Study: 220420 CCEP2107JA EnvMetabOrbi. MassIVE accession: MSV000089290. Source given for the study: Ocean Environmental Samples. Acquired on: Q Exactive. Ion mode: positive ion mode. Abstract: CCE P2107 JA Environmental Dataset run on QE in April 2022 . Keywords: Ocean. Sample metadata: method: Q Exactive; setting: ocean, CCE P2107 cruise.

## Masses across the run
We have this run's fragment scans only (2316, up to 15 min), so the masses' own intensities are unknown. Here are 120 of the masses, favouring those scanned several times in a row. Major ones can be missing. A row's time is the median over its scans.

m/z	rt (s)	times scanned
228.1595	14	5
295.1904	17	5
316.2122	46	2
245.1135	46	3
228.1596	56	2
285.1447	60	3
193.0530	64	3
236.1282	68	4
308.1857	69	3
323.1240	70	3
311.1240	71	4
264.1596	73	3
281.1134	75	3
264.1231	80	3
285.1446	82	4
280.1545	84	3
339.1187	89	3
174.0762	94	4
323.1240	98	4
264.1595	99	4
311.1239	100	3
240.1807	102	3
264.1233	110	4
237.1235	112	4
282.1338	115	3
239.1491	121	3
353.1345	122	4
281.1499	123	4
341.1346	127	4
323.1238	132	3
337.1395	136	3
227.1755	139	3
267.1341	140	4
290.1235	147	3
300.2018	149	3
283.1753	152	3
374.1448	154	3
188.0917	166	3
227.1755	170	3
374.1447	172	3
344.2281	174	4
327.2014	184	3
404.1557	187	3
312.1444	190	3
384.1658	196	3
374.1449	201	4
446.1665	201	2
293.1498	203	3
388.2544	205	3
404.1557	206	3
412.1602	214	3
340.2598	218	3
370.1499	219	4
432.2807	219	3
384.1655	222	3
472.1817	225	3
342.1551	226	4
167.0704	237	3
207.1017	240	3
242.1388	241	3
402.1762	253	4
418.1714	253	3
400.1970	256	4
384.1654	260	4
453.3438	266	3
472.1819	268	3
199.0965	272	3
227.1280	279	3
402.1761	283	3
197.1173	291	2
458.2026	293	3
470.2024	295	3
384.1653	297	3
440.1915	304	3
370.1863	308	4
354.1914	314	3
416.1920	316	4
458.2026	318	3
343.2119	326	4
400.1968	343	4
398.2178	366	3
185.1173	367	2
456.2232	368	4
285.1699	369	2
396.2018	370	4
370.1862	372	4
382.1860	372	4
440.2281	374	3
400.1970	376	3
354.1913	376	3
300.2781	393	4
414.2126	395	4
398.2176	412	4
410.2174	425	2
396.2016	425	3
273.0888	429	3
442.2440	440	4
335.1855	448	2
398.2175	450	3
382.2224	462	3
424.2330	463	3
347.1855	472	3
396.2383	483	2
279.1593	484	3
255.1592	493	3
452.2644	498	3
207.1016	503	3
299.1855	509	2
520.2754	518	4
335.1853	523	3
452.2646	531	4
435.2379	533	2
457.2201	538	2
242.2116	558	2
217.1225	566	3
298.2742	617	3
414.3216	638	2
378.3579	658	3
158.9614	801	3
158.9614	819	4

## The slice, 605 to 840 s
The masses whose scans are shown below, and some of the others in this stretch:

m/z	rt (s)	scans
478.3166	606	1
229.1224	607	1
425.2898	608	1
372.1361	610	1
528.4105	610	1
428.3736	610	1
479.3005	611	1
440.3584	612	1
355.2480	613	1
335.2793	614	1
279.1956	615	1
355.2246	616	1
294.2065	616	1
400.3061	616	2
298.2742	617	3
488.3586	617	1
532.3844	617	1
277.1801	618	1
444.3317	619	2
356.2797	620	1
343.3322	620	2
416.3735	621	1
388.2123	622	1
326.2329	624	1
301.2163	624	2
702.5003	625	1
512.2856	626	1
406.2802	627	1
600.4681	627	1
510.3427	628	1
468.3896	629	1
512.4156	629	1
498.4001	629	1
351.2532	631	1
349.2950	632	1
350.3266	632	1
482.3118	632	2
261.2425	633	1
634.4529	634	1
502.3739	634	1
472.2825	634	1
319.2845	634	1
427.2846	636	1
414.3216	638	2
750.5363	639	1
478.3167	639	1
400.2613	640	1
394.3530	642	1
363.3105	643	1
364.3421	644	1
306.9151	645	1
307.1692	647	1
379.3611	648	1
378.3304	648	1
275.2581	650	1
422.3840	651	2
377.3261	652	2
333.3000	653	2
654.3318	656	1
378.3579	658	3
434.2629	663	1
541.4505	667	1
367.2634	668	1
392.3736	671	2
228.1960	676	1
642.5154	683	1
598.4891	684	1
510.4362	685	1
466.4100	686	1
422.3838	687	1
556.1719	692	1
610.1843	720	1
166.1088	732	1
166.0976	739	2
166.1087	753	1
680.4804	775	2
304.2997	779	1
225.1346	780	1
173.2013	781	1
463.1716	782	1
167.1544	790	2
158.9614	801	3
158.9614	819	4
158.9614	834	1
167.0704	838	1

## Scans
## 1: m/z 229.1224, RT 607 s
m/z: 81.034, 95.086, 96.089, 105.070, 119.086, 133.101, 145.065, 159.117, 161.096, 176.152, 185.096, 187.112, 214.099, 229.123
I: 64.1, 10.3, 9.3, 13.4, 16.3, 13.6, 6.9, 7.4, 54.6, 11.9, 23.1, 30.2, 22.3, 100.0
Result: Composition C15H17O2+; not identified further.
Assigned peaks: 81.034 C5H5O+ loss of C10H12O | 95.086 C7H11+ loss of C8H6O2 | 105.070 C8H9+ loss of C7H8O2 | 119.086 C9H11+ loss of C6H6O2 | 133.101 C10H13+ loss of C5H4O2 | 145.065 C10H9O+ loss of C5H8O | 159.117 C12H15+ loss of C3H2O2 | 161.096 C11H13O+ loss of C4H4O | 185.096 C13H13O+ loss of C2H4O | 187.112 C13H15O+ loss of C2H2O | 214.099 C14H14O2+• | 229.123 C15H17O2+ (precursor)

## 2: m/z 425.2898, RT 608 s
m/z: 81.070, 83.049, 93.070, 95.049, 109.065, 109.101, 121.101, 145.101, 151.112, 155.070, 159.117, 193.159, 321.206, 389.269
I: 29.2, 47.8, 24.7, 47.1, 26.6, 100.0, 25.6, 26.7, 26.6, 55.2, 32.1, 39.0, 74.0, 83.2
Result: Composition C24H41O6+; not identified further.
Assigned peaks: 81.070 C6H9+ | 83.049 C5H7O+ | 93.070 C7H9+ | 95.049 C6H7O+ | 109.065 C7H9O+ | 109.101 C8H13+ | 121.101 C9H13+ | 145.101 C11H13+ | 151.112 C10H15O+ | 155.070 C8H11O3+ | 159.117 C12H15+ | 193.159 C13H21O+ | 321.206 C19H29O4+ loss of C5H12O2 | 389.269 C24H37O4+ loss of 2 H2O

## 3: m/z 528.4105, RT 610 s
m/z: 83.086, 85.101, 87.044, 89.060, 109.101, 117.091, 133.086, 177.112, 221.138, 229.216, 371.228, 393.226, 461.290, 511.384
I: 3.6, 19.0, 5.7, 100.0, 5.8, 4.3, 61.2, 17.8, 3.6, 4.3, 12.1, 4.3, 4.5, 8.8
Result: C26H58NO9+; most likely C26H54O9 as [M+NH4]+. No structure assigned. Class: Organooxygen compounds.
Assigned peaks: 85.101 C6H13+ | 87.044 C4H7O2+ | 89.060 C4H9O2+ | 109.101 C8H13+ | 117.091 C6H13O2+ | 133.086 C6H13O3+ | 177.112 C8H17O4+ | 229.216 C14H29O2+ | 371.228 C16H35O9+ loss of C10H23N | 511.384 C26H55O9+ loss of NH3
Possible structures for C26H54O9 [M+NH4]+ (probability): CCCCCCCCCCOCCOCCOCCOCCOCCOCCOCCOCCO 46% | CC(C)CCCCCCCOCCOCCOCCOCCOCCOCCOCCOCCO 5% | none of these 49%

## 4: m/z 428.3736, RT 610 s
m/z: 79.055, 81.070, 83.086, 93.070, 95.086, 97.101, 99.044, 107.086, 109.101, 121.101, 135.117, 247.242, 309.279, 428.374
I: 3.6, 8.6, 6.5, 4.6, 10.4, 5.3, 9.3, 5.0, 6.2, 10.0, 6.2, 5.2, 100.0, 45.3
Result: Composition C25H50NO4+; not identified further.
Assigned peaks: 81.070 C6H9+ | 83.086 C6H11+ | 93.070 C7H9+ | 95.086 C7H11+ | 97.101 C7H13+ | 99.044 C5H7O2+ | 107.086 C8H11+ | 109.101 C8H13+ | 121.101 C9H13+ | 135.117 C10H15+ | 309.279 C20H37O2+ loss of C5H13NO2 | 428.374 C25H50NO4+ (precursor)

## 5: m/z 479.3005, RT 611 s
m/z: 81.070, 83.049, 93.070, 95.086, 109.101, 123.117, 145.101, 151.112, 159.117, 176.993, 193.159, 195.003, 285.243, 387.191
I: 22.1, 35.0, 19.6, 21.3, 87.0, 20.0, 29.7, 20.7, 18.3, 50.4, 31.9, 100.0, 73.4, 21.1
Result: Composition C27H43O7+; not identified further.
Assigned peaks: 81.070 C6H9+ | 83.049 C5H7O+ | 93.070 C7H9+ | 95.086 C7H11+ | 109.101 C8H13+ | 123.117 C9H15+ | 145.101 C11H13+ | 151.112 C10H15O+ | 159.117 C12H15+ | 193.159 C13H21O+ | 285.243 C17H33O3+ loss of C10H10O4

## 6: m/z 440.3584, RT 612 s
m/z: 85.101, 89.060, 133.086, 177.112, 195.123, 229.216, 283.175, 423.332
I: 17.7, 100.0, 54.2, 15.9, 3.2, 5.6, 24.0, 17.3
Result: C22H50NO7+; most likely C22H46O7 as [M+NH4]+. No structure assigned. Class: Organooxygen compounds.
Assigned peaks: 85.101 C6H13+ | 89.060 C4H9O2+ | 133.086 C6H13O3+ | 177.112 C8H17O4+ | 229.216 C14H29O2+ | 283.175 C12H27O7+ loss of C10H23N | 423.332 C22H47O7+ loss of NH3
Possible structures for C22H46O7 [M+NH4]+ (probability): CCCCCCCCCCOCCOCCOCCOCCOCCOCCO 45% | CC(C)CCCCCCCOCCOCCOCCOCCOCCOCCO 6% | none of these 49%

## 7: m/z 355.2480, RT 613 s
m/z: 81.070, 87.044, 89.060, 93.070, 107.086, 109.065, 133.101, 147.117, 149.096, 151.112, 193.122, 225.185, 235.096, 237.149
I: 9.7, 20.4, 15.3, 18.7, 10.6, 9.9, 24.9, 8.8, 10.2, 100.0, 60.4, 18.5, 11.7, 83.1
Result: C20H35O5+; most likely C20H34O5 as [M+H]+. No structure assigned.
Assigned peaks: 81.070 C6H9+ | 87.044 C4H7O2+ | 93.070 C7H9+ | 107.086 C8H11+ | 109.065 C7H9O+ | 133.101 C10H13+ | 147.117 C11H15+ | 149.096 C10H13O+ | 151.112 C10H15O+ | 193.122 C12H17O2+ loss of C8H18O3 | 225.185 C14H25O2+ loss of C6H10O3 | 237.149 C14H21O3+ loss of C6H14O2
Possible structures for C20H34O5 [M+H]+ (probability): CCC=CCC1C(=O)CCC1CC(=O)OCCOCCOCCCC (in silico) 16% | none of these 84%

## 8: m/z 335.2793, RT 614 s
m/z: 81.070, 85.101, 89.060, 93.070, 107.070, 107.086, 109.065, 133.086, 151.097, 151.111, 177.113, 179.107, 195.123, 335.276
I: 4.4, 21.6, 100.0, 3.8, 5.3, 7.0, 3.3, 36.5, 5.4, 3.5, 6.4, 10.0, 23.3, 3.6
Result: C18H39O5+; most likely C18H38O5 as [M+H]+. No structure assigned. Class: Organooxygen compounds.
Assigned peaks: 81.070 C6H9+ | 85.101 C6H13+ | 107.070 C4H11O3+ | 107.086 C8H11+ | 151.097 C6H15O4+ loss of C12H24O | 195.123 C8H19O5+ loss of C10H20 | 335.276 C18H39O5+ (precursor)

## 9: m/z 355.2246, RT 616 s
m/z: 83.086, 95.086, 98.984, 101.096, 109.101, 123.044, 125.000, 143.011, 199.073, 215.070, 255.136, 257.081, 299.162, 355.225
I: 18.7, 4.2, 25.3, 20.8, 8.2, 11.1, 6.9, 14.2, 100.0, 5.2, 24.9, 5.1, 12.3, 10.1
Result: C16H36O6P+; most likely C16H35O6P as [M+H]+. No structure assigned. Class: Organic phosphoric acids and derivatives.
Assigned peaks: 83.086 C6H11+ | 95.086 C7H11+ | 98.984 H4O4P+ | 101.096 C6H13O+ | 109.101 C8H13+ | 123.044 C7H7O2+ | 125.000 C2H6O4P+ | 143.011 C2H8O5P+ | 199.073 C6H16O5P+ loss of C10H20O | 255.136 C10H24O5P+ loss of C6H12O | 299.162 C12H28O6P+ loss of C4H8 | 355.225 C16H36O6P+ (precursor)
Possible structures for C16H35O6P [M+H]+ (probability): CCCCOCCOP(=O)(OCCCC)OCCOCCCC (in silico) 22% | none of these 78%

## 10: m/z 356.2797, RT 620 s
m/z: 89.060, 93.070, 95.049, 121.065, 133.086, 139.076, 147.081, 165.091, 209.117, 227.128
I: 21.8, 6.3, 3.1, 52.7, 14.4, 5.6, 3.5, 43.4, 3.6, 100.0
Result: Composition C20H38NO4+; not identified further. Class: Benzene and substituted derivatives.
Assigned peaks: 93.070 C7H9+ | 121.065 C8H9O+ | 139.076 C8H11O2+ | 165.091 C10H13O2+ | 227.128 C12H19O4+ loss of C8H19N

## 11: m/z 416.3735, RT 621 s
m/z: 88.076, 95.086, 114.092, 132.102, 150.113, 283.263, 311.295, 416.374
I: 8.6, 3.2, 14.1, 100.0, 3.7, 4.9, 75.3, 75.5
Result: Composition C24H50NO4+; not identified further. Class: Fatty Acyls.
Assigned peaks: 88.076 C4H10NO+ | 114.092 C6H12NO+ | 132.102 C6H14NO2+ | 283.263 C18H35O2+ loss of C6H15NO2 | 311.295 C20H39O2+ loss of C4H11NO2 | 416.374 C24H50NO4+ (precursor)

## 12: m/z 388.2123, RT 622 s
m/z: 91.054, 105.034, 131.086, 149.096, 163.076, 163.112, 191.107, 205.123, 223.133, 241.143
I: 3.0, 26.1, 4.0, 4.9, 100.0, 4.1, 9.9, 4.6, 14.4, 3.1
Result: Composition C22H30NO5+; not identified further.
Assigned peaks: 105.034 C7H5O+ | 149.096 C10H13O+ | 163.076 C10H11O2+ | 163.112 C11H15O+ | 191.107 C12H15O2+ loss of C10H15NO3 | 205.123 C13H17O2+ loss of C9H13NO3 | 223.133 C13H19O3+ loss of C9H11NO2

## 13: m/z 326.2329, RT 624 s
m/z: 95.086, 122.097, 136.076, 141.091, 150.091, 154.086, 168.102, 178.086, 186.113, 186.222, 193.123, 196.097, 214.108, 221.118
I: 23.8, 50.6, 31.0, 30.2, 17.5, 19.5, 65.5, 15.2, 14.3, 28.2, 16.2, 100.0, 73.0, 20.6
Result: Composition C18H32NO4+; not identified further.
Assigned peaks: 95.086 C7H11+ | 122.097 C8H12N+ | 136.076 C8H10NO+ loss of C10H22O3 | 141.091 C8H13O2+ loss of C10H19NO2 | 150.091 C9H12NO+ loss of C9H20O3 | 154.086 C8H12NO2+ loss of C10H20O2 | 168.102 C9H14NO2+ loss of C9H18O2 | 178.086 C10H12NO2+ | 186.113 C9H16NO3+ loss of C9H16O | 186.222 C12H28N+ loss of C6H4O4 | 193.123 C12H17O2+ loss of C6H15NO2 | 196.097 C10H14NO3+ loss of C8H18O | 214.108 C10H16NO4+ loss of C8H16

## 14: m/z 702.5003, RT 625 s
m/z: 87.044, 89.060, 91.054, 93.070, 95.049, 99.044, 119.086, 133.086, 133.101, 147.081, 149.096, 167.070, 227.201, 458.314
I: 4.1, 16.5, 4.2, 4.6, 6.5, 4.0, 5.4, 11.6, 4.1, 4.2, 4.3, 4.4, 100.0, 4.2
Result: [M+NH4]+ of C34H68O13; a weak lead is CCCCCCCCCCCC(=O)OCCOCCOCCOCCOCCOCCOCCOCCOCCOCCOCCO or something close to it.
Assigned peaks: 87.044 C4H7O2+ | 89.060 C4H9O2+ | 91.054 C7H7+ | 93.070 C7H9+ | 95.049 C6H7O+ | 119.086 C9H11+ | 133.086 C6H13O3+ | 133.101 C10H13+ | 147.081 C10H11O+ | 149.096 C10H13O+ | 167.070 C9H11O3+ | 227.201 C14H27O2+
Possible structures for C34H68O13 [M+NH4]+ (probability): CCCCCCCCCCCC(=O)OCCOCCOCCOCCOCCOCCOCCOCCOCCOCCOCCO 33% | none of these 67%

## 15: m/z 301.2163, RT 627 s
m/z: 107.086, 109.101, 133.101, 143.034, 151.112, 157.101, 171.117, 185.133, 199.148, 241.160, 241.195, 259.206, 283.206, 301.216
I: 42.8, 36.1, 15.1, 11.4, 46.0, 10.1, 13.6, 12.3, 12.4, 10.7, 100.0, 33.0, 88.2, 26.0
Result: Composition C20H29O2+; not identified further.
Assigned peaks: 107.086 C8H11+ loss of C12H18O2 | 109.101 C8H13+ loss of C12H16O2 | 133.101 C10H13+ loss of C10H16O2 | 151.112 C10H15O+ loss of C10H14O | 157.101 C12H13+ loss of C8H16O2 | 171.117 C13H15+ loss of C7H14O2 | 185.133 C14H17+ loss of C6H12O2 | 199.148 C15H19+ loss of C5H10O2 | 241.160 C17H21O+ loss of C3H8O | 241.195 C18H25+ loss of C2H4O2 | 259.206 C18H27O+ loss of C2H2O | 283.206 C20H27O+ loss of H2O | 301.216 C20H29O2+ (precursor)

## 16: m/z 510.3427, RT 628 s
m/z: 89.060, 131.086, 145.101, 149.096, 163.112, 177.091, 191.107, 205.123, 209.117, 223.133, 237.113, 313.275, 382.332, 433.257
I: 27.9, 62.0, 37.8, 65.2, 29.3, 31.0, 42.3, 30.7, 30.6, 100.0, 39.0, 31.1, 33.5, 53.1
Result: Composition C28H48NO7+; not identified further.
Assigned peaks: 131.086 C10H11+ | 145.101 C11H13+ | 149.096 C10H13O+ | 163.112 C11H15O+ | 177.091 C11H13O2+ | 191.107 C12H15O2+ | 205.123 C13H17O2+ | 209.117 C12H17O3+ | 223.133 C13H19O3+ | 237.113 C13H17O4+ | 313.275 C19H37O3+ loss of C9H11NO4 | 382.332 C23H44NO3+ loss of C5H4O4

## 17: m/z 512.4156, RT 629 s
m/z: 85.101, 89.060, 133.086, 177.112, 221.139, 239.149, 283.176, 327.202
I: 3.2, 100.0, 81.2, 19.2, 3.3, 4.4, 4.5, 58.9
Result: C26H58NO8+; most likely C26H54O8 as [M+NH4]+. No structure assigned. Class: Organooxygen compounds.
Assigned peaks: 89.060 C4H9O2+ | 133.086 C6H13O3+ | 177.112 C8H17O4+ | 239.149 C10H23O6+ | 283.176 C12H27O7+ | 327.202 C14H31O8+ loss of C12H27N

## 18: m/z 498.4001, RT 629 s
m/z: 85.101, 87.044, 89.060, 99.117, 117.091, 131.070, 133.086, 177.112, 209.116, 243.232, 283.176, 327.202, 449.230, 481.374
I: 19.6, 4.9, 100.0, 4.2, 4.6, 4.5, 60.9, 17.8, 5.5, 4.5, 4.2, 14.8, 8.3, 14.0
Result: C25H56NO8+; most likely C25H52O8 as [M+NH4]+. No structure assigned. Class: Organooxygen compounds.
Assigned peaks: 85.101 C6H13+ | 87.044 C4H7O2+ | 89.060 C4H9O2+ | 99.117 C7H15+ | 117.091 C6H13O2+ | 131.070 C6H11O3+ | 133.086 C6H13O3+ | 177.112 C8H17O4+ | 243.232 C15H31O2+ | 283.176 C12H27O7+ | 327.202 C14H31O8+ loss of C11H25N | 481.374 C25H53O8+ loss of NH3
Possible structures for C25H52O8 [M+NH4]+ (probability): CCCCCCCCCCCOCCOCCOCCOCCOCCOCCOCCO 37% | none of these 63%

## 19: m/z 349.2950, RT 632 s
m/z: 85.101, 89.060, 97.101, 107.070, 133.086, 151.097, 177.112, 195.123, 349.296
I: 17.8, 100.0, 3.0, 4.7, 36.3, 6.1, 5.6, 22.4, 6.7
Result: C19H41O5+; most likely C19H40O5 as [M+H]+. No structure assigned. Class: Organooxygen compounds.
Assigned peaks: 85.101 C6H13+ | 107.070 C4H11O3+ | 151.097 C6H15O4+ loss of C13H26O | 195.123 C8H19O5+ loss of C11H22 | 349.296 C19H41O5+ (precursor)
Possible structures for C19H40O5 [M+H]+ (probability): 2-[2-[2-(2-undecoxyethoxy)ethoxy]ethoxy]ethanol, CCCCCCCCCCCOCCOCCOCCOCCO 43% | 2-[2-[2-[2-(3-methyldecoxy)ethoxy]ethoxy]ethoxy]ethanol, CCCCCCCC(C)CCOCCOCCOCCOCCO 6% | 2-[2-[2-[2-(2-methyldecoxy)ethoxy]ethoxy]ethoxy]ethanol, CCCCCCCCC(C)COCCOCCOCCOCCO 5% | 2-[2-[2-[2-(9-methyldecoxy)ethoxy]ethoxy]ethoxy]ethanol, CC(C)CCCCCCCCOCCOCCOCCOCCO 4% | 2-[2-[2-[2-(4-methyldecoxy)ethoxy]ethoxy]ethoxy]ethanol, CCCCCCC(C)CCCOCCOCCOCCOCCO 3% | none of these 39%

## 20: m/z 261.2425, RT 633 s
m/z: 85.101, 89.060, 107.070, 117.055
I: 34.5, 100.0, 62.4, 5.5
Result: [M+H]+ of C15H32O3; probably 2-(2-undecoxyethoxy)ethanol, CCCCCCCCCCCOCCOCCO or a near isomer. Class: Organooxygen compounds.
Assigned peaks: 85.101 C6H13+ loss of C9H20O3 | 107.070 C4H11O3+ loss of C11H22

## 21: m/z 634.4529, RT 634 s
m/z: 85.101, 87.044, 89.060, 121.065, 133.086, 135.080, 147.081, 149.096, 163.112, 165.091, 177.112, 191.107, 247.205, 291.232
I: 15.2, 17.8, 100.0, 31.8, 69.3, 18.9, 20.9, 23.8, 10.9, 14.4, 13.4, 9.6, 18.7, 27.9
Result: Formula C33H60O10, ion [M+NH4]+. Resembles Nonoxynol-9 (CCCCCCCCCc1ccc(OCCOCCOCCOCCOCCOCCOCCOCCOCCO)cc1) but not peak for peak; possibly an isomer. Belongs to Phenol ethers.
Assigned peaks: 85.101 C6H13+ | 87.044 C4H7O2+ | 89.060 C4H9O2+ | 121.065 C8H9O+ | 133.086 C6H13O3+ | 135.080 C9H11O+ | 147.081 C10H11O+ | 149.096 C10H13O+ | 163.112 C11H15O+ | 165.091 C10H13O2+ | 177.112 C8H17O4+ | 191.107 C12H15O2+ | 247.205 C17H27O+ | 291.232 C19H31O2+

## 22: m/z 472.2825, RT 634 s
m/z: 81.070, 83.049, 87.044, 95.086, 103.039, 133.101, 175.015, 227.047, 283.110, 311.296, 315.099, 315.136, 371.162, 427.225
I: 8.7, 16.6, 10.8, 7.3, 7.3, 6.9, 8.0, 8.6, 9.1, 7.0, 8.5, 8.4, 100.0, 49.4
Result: Tentative formulas, best first: C24H43NO6P+, score 0.47. Precursor loses C2H7N to 427.225. By mass alone: 133.101 C10H13+, 103.039 C4H7O3+, 95.086 C7H11+, 87.044 C4H7O2+, 83.049 C5H7O+, 81.070 C6H9+.

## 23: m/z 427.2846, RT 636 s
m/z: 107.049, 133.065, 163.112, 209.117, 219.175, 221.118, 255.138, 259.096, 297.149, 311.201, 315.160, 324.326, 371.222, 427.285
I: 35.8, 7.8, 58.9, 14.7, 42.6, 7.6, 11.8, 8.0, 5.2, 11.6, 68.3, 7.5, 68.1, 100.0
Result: C27H39O4+; most likely C27H38O4 as [M+H]+. No structure assigned.
Assigned peaks: 107.049 C7H7O+ | 133.065 C9H9O+ | 163.112 C11H15O+ | 209.117 C12H17O3+ | 219.175 C15H23O+ | 221.118 C13H17O3+ | 255.138 C17H19O2+ loss of C10H20O2 | 259.096 C15H15O4+ loss of C12H24 | 297.149 C19H21O3+ loss of C8H18O | 311.201 C21H27O2+ loss of C6H12O2 | 315.160 C19H23O4+ loss of C8H16 | 371.222 C23H31O4+ loss of C4H8 | 427.285 C27H39O4+ (precursor)

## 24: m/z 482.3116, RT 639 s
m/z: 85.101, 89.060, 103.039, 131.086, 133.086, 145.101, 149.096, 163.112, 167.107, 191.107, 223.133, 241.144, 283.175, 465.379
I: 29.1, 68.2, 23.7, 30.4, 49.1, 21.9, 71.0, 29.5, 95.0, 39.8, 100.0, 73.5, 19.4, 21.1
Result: C26H44NO7+; most likely C26H40O7 as [M+NH4]+. No structure assigned.
Assigned peaks: 85.101 C6H13+ | 103.039 C4H7O3+ | 131.086 C10H11+ | 145.101 C11H13+ | 149.096 C10H13O+ | 163.112 C11H15O+ | 167.107 C10H15O2+ | 191.107 C12H15O2+ | 223.133 C13H19O3+ | 241.144 C13H21O4+ | 283.175 C12H27O7+ loss of C14H17N

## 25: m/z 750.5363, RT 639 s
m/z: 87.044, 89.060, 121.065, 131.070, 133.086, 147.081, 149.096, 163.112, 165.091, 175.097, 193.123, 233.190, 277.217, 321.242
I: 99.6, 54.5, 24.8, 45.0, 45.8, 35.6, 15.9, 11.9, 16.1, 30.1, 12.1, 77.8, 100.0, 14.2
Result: C39H76NO12+; most likely C39H72O12 as [M+NH4]+. No structure assigned.
Assigned peaks: 87.044 C4H7O2+ | 89.060 C4H9O2+ | 121.065 C8H9O+ | 131.070 C6H11O3+ | 133.086 C6H13O3+ | 147.081 C10H11O+ | 149.096 C10H13O+ | 163.112 C11H15O+ | 165.091 C10H13O2+ | 175.097 C8H15O4+ | 193.123 C12H17O2+ | 233.190 C16H25O+ | 277.217 C18H29O2+ | 321.242 C20H33O3+

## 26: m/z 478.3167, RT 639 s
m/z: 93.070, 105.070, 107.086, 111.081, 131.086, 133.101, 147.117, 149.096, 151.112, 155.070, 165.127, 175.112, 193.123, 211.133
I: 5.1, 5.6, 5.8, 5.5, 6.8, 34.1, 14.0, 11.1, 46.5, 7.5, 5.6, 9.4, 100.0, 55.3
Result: Tentative composition C27H44NO6+.
Assigned peaks: 93.070 C7H9+ | 105.070 C8H9+ | 107.086 C8H11+ | 111.081 C7H11O+ | 131.086 C10H11+ | 133.101 C10H13+ | 147.117 C11H15+ | 149.096 C10H13O+ | 151.112 C10H15O+ | 155.070 C8H11O3+ | 165.127 C11H17O+ | 175.112 C12H15O+ | 193.123 C12H17O2+ | 211.133 C12H19O3+

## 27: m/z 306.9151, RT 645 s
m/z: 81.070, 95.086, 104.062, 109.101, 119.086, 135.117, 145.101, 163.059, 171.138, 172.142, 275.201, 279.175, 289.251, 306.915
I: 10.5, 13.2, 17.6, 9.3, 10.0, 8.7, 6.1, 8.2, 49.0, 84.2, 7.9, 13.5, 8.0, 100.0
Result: By mass alone: 95.086 C7H11+, 81.070 C6H9+.

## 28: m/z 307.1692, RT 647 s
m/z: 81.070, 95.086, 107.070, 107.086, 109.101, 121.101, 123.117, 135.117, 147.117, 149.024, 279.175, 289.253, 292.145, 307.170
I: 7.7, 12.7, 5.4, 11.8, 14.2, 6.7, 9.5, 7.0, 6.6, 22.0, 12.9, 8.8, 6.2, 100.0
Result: Precursor loses CO to 279.175. By mass alone: 147.117 C11H15+, 135.117 C10H15+, 123.117 C9H15+, 121.101 C9H13+, 109.101 C8H13+, 107.086 C8H11+, 107.070 C4H11O3+, 95.086 C7H11+, 81.070 C6H9+.

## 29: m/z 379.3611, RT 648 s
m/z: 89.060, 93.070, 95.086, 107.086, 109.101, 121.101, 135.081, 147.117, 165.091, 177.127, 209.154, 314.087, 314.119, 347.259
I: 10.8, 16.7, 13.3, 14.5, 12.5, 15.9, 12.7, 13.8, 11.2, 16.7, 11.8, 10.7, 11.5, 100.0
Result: By mass alone: 165.091 C10H13O2+, 147.117 C11H15+, 135.081 C9H11O+, 121.101 C9H13+, 109.101 C8H13+, 107.086 C8H11+, 95.086 C7H11+, 93.070 C7H9+, 89.060 C4H9O2+.

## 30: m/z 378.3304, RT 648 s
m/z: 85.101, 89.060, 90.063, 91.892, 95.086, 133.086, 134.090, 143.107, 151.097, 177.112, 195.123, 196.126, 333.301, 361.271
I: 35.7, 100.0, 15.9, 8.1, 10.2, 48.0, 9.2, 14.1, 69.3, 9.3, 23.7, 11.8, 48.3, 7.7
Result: C21H45O5+; most likely C21H44O5 as [M+H]+. No structure assigned. Class: Organooxygen compounds. The selected precursor is its M+1 isotope peak.

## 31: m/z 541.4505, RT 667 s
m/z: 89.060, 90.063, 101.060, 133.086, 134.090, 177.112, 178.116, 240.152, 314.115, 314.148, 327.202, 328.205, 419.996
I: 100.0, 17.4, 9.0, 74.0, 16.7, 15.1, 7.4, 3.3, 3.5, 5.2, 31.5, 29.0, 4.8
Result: By mass alone: 133.086 C6H13O3+, 101.060 C5H9O2+, 89.060 C4H9O2+. Commonly read as 133.086 (polyethylene glycol unit), 89.060 (polyethylene glycol unit), though other structures fit.

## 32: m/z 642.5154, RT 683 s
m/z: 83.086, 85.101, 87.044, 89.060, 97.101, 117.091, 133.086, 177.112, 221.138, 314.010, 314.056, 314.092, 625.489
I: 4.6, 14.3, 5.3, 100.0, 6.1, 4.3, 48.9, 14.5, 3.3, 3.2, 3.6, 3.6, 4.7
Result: [M+NH4]+ of C33H68O10; a weak lead is CCCCCCCCCCCCCCCOCCOCCOCCOCCOCCOCCOCCOCCOCCO or something close to it. Class: Organooxygen compounds.
Assigned peaks: 83.086 C6H11+ | 85.101 C6H13+ | 87.044 C4H7O2+ | 89.060 C4H9O2+ | 97.101 C7H13+ | 117.091 C6H13O2+ | 133.086 C6H13O3+ | 177.112 C8H17O4+ | 625.489 C33H69O10+ loss of NH3

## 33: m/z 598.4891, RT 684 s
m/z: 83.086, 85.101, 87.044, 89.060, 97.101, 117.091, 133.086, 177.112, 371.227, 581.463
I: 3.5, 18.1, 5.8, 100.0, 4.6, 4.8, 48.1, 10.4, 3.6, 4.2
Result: [M+NH4]+ of C31H64O9; a weak lead is CCCCCCCCCCCCCCCOCCOCCOCCOCCOCCOCCOCCOCCO or something close to it. Class: Organooxygen compounds.
Assigned peaks: 85.101 C6H13+ | 87.044 C4H7O2+ | 97.101 C7H13+ | 117.091 C6H13O2+ | 581.463 C31H65O9+ loss of NH3

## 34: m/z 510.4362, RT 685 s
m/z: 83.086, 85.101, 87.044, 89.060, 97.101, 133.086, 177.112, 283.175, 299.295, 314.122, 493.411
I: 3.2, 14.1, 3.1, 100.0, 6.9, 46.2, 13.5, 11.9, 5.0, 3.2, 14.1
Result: [M+NH4]+ of C27H56O7; a weak lead is CCCCCCCCCCCCCCCOCCOCCOCCOCCOCCOCCO or something close to it. Class: Organooxygen compounds.
Assigned peaks: 85.101 C6H13+ | 97.101 C7H13+ | 283.175 C12H27O7+ | 493.411 C27H57O7+ loss of NH3

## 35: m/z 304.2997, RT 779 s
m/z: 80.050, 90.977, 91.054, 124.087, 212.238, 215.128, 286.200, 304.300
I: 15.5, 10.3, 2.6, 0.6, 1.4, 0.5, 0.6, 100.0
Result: [M]+ of C21H38N; probably Benzododecinium, CCCCCCCCCCCC[N+](C)(C)Cc1ccccc1 or a near isomer. Class: Benzene and substituted derivatives.
Assigned peaks: 80.050 C5H6N+ | 91.054 C7H7+ | 212.238 C14H30N+ loss of C7H8 | 304.300 C21H38N+ (precursor)

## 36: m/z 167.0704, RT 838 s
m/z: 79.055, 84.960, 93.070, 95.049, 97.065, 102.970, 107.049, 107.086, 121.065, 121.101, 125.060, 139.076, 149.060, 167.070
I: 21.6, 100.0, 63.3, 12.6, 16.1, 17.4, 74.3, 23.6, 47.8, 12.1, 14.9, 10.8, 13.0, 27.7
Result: Composition C9H11O3+; not identified further.
Assigned peaks: 79.055 C6H7+ loss of C3H4O3 | 93.070 C7H9+ loss of C2H2O3 | 95.049 C6H7O+ loss of C3H4O2 | 97.065 C6H9O+ loss of C3H2O2 | 107.049 C7H7O+ loss of C2H4O2 | 121.065 C8H9O+ loss of CH2O2 | 125.060 C7H9O2+ loss of C2H2O | 139.076 C8H11O2+ loss of CO | 149.060 C9H9O2+ loss of H2O | 167.070 C9H11O3+ (precursor)

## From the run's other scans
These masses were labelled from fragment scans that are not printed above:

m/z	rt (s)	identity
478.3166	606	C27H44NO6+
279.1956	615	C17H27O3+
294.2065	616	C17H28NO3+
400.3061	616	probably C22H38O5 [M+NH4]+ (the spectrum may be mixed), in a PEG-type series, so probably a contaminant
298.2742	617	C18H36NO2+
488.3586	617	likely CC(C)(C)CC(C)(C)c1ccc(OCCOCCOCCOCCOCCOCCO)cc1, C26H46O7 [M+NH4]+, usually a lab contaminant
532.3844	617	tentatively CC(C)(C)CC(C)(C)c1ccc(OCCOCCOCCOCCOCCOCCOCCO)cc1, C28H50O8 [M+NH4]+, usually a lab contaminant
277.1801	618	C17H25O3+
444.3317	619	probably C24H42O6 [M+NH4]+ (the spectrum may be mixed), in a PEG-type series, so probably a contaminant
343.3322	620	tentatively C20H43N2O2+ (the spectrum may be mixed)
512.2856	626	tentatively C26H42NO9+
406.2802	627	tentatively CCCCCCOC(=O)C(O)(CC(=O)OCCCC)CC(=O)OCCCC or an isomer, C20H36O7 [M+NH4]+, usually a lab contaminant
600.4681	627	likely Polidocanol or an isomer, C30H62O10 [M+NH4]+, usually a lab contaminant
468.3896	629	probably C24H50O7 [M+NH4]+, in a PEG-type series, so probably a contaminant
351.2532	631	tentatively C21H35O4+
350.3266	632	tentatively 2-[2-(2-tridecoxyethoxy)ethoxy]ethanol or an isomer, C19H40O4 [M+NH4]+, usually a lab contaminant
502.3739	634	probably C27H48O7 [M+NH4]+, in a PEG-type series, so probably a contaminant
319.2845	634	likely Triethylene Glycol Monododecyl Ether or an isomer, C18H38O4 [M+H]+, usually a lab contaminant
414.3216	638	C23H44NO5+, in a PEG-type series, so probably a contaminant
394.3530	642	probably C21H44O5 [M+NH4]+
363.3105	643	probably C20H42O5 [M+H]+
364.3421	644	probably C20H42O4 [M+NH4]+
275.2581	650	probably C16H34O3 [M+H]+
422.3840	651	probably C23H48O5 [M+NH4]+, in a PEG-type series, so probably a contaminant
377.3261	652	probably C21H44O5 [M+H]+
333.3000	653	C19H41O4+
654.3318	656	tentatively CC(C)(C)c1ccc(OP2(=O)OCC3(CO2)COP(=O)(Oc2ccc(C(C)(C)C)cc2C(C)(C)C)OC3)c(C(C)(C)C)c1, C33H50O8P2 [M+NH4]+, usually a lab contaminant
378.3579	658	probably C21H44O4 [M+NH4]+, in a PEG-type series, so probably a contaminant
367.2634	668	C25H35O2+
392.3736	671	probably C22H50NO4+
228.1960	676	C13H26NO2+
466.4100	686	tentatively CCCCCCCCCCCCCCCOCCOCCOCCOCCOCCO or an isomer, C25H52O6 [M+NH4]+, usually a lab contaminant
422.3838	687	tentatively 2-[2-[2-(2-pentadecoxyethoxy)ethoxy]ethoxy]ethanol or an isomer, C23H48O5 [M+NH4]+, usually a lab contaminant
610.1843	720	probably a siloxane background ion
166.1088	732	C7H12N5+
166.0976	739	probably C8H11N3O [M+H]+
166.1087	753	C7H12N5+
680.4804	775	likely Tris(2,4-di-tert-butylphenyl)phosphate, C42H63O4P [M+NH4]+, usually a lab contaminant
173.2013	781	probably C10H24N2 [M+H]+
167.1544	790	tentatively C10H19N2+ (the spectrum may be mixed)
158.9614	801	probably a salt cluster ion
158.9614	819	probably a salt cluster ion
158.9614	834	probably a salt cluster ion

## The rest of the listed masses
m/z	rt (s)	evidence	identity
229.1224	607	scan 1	C15H17O2+
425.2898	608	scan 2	C24H41O6+
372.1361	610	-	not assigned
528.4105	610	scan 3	probably C26H54O9 [M+NH4]+
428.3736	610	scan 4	C25H50NO4+
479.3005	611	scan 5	C27H43O7+
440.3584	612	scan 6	probably C22H46O7 [M+NH4]+
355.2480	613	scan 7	probably C20H34O5 [M+H]+
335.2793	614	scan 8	probably C18H38O5 [M+H]+
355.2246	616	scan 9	probably C16H35O6P [M+H]+
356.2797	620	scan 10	C20H38NO4+, in a PEG-type series, so probably a contaminant
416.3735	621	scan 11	C24H50NO4+
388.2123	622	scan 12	C22H30NO5+
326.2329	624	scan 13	C18H32NO4+
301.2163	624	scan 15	C20H29O2+
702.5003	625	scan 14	tentatively CCCCCCCCCCCC(=O)OCCOCCOCCOCCOCCOCCOCCOCCOCCOCCOCCO or an isomer, C34H68O13 [M+NH4]+, usually a lab contaminant
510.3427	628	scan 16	C28H48NO7+
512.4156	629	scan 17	probably C26H54O8 [M+NH4]+, in a PEG-type series, so probably a contaminant
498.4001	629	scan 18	probably C25H52O8 [M+NH4]+
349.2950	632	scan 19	probably C19H40O5 [M+H]+
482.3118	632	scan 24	probably C26H40O7 [M+NH4]+
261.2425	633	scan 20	likely 2-(2-undecoxyethoxy)ethanol or an isomer, C15H32O3 [M+H]+, usually a lab contaminant
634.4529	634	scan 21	tentatively Nonoxynol-9 or an isomer, C33H60O10 [M+NH4]+, usually a lab contaminant
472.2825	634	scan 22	not assigned
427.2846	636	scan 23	probably C27H38O4 [M+H]+
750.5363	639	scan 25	probably C39H72O12 [M+NH4]+
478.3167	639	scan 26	tentatively C27H44NO6+
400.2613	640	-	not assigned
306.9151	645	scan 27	not assigned
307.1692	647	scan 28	not assigned
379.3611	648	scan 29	not assigned
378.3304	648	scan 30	perhaps an isotope peak of C21H45O5+
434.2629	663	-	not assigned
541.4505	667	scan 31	not assigned
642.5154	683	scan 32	tentatively CCCCCCCCCCCCCCCOCCOCCOCCOCCOCCOCCOCCOCCOCCO or an isomer, C33H68O10 [M+NH4]+, usually a lab contaminant
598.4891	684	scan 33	tentatively CCCCCCCCCCCCCCCOCCOCCOCCOCCOCCOCCOCCOCCO or an isomer, C31H64O9 [M+NH4]+, usually a lab contaminant
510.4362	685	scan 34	tentatively CCCCCCCCCCCCCCCOCCOCCOCCOCCOCCOCCO or an isomer, C27H56O7 [M+NH4]+, usually a lab contaminant
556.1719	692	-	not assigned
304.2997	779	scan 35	likely Benzododecinium or an isomer, C21H38N [M]+, usually a lab contaminant
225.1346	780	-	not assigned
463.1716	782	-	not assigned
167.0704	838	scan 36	C9H11O3+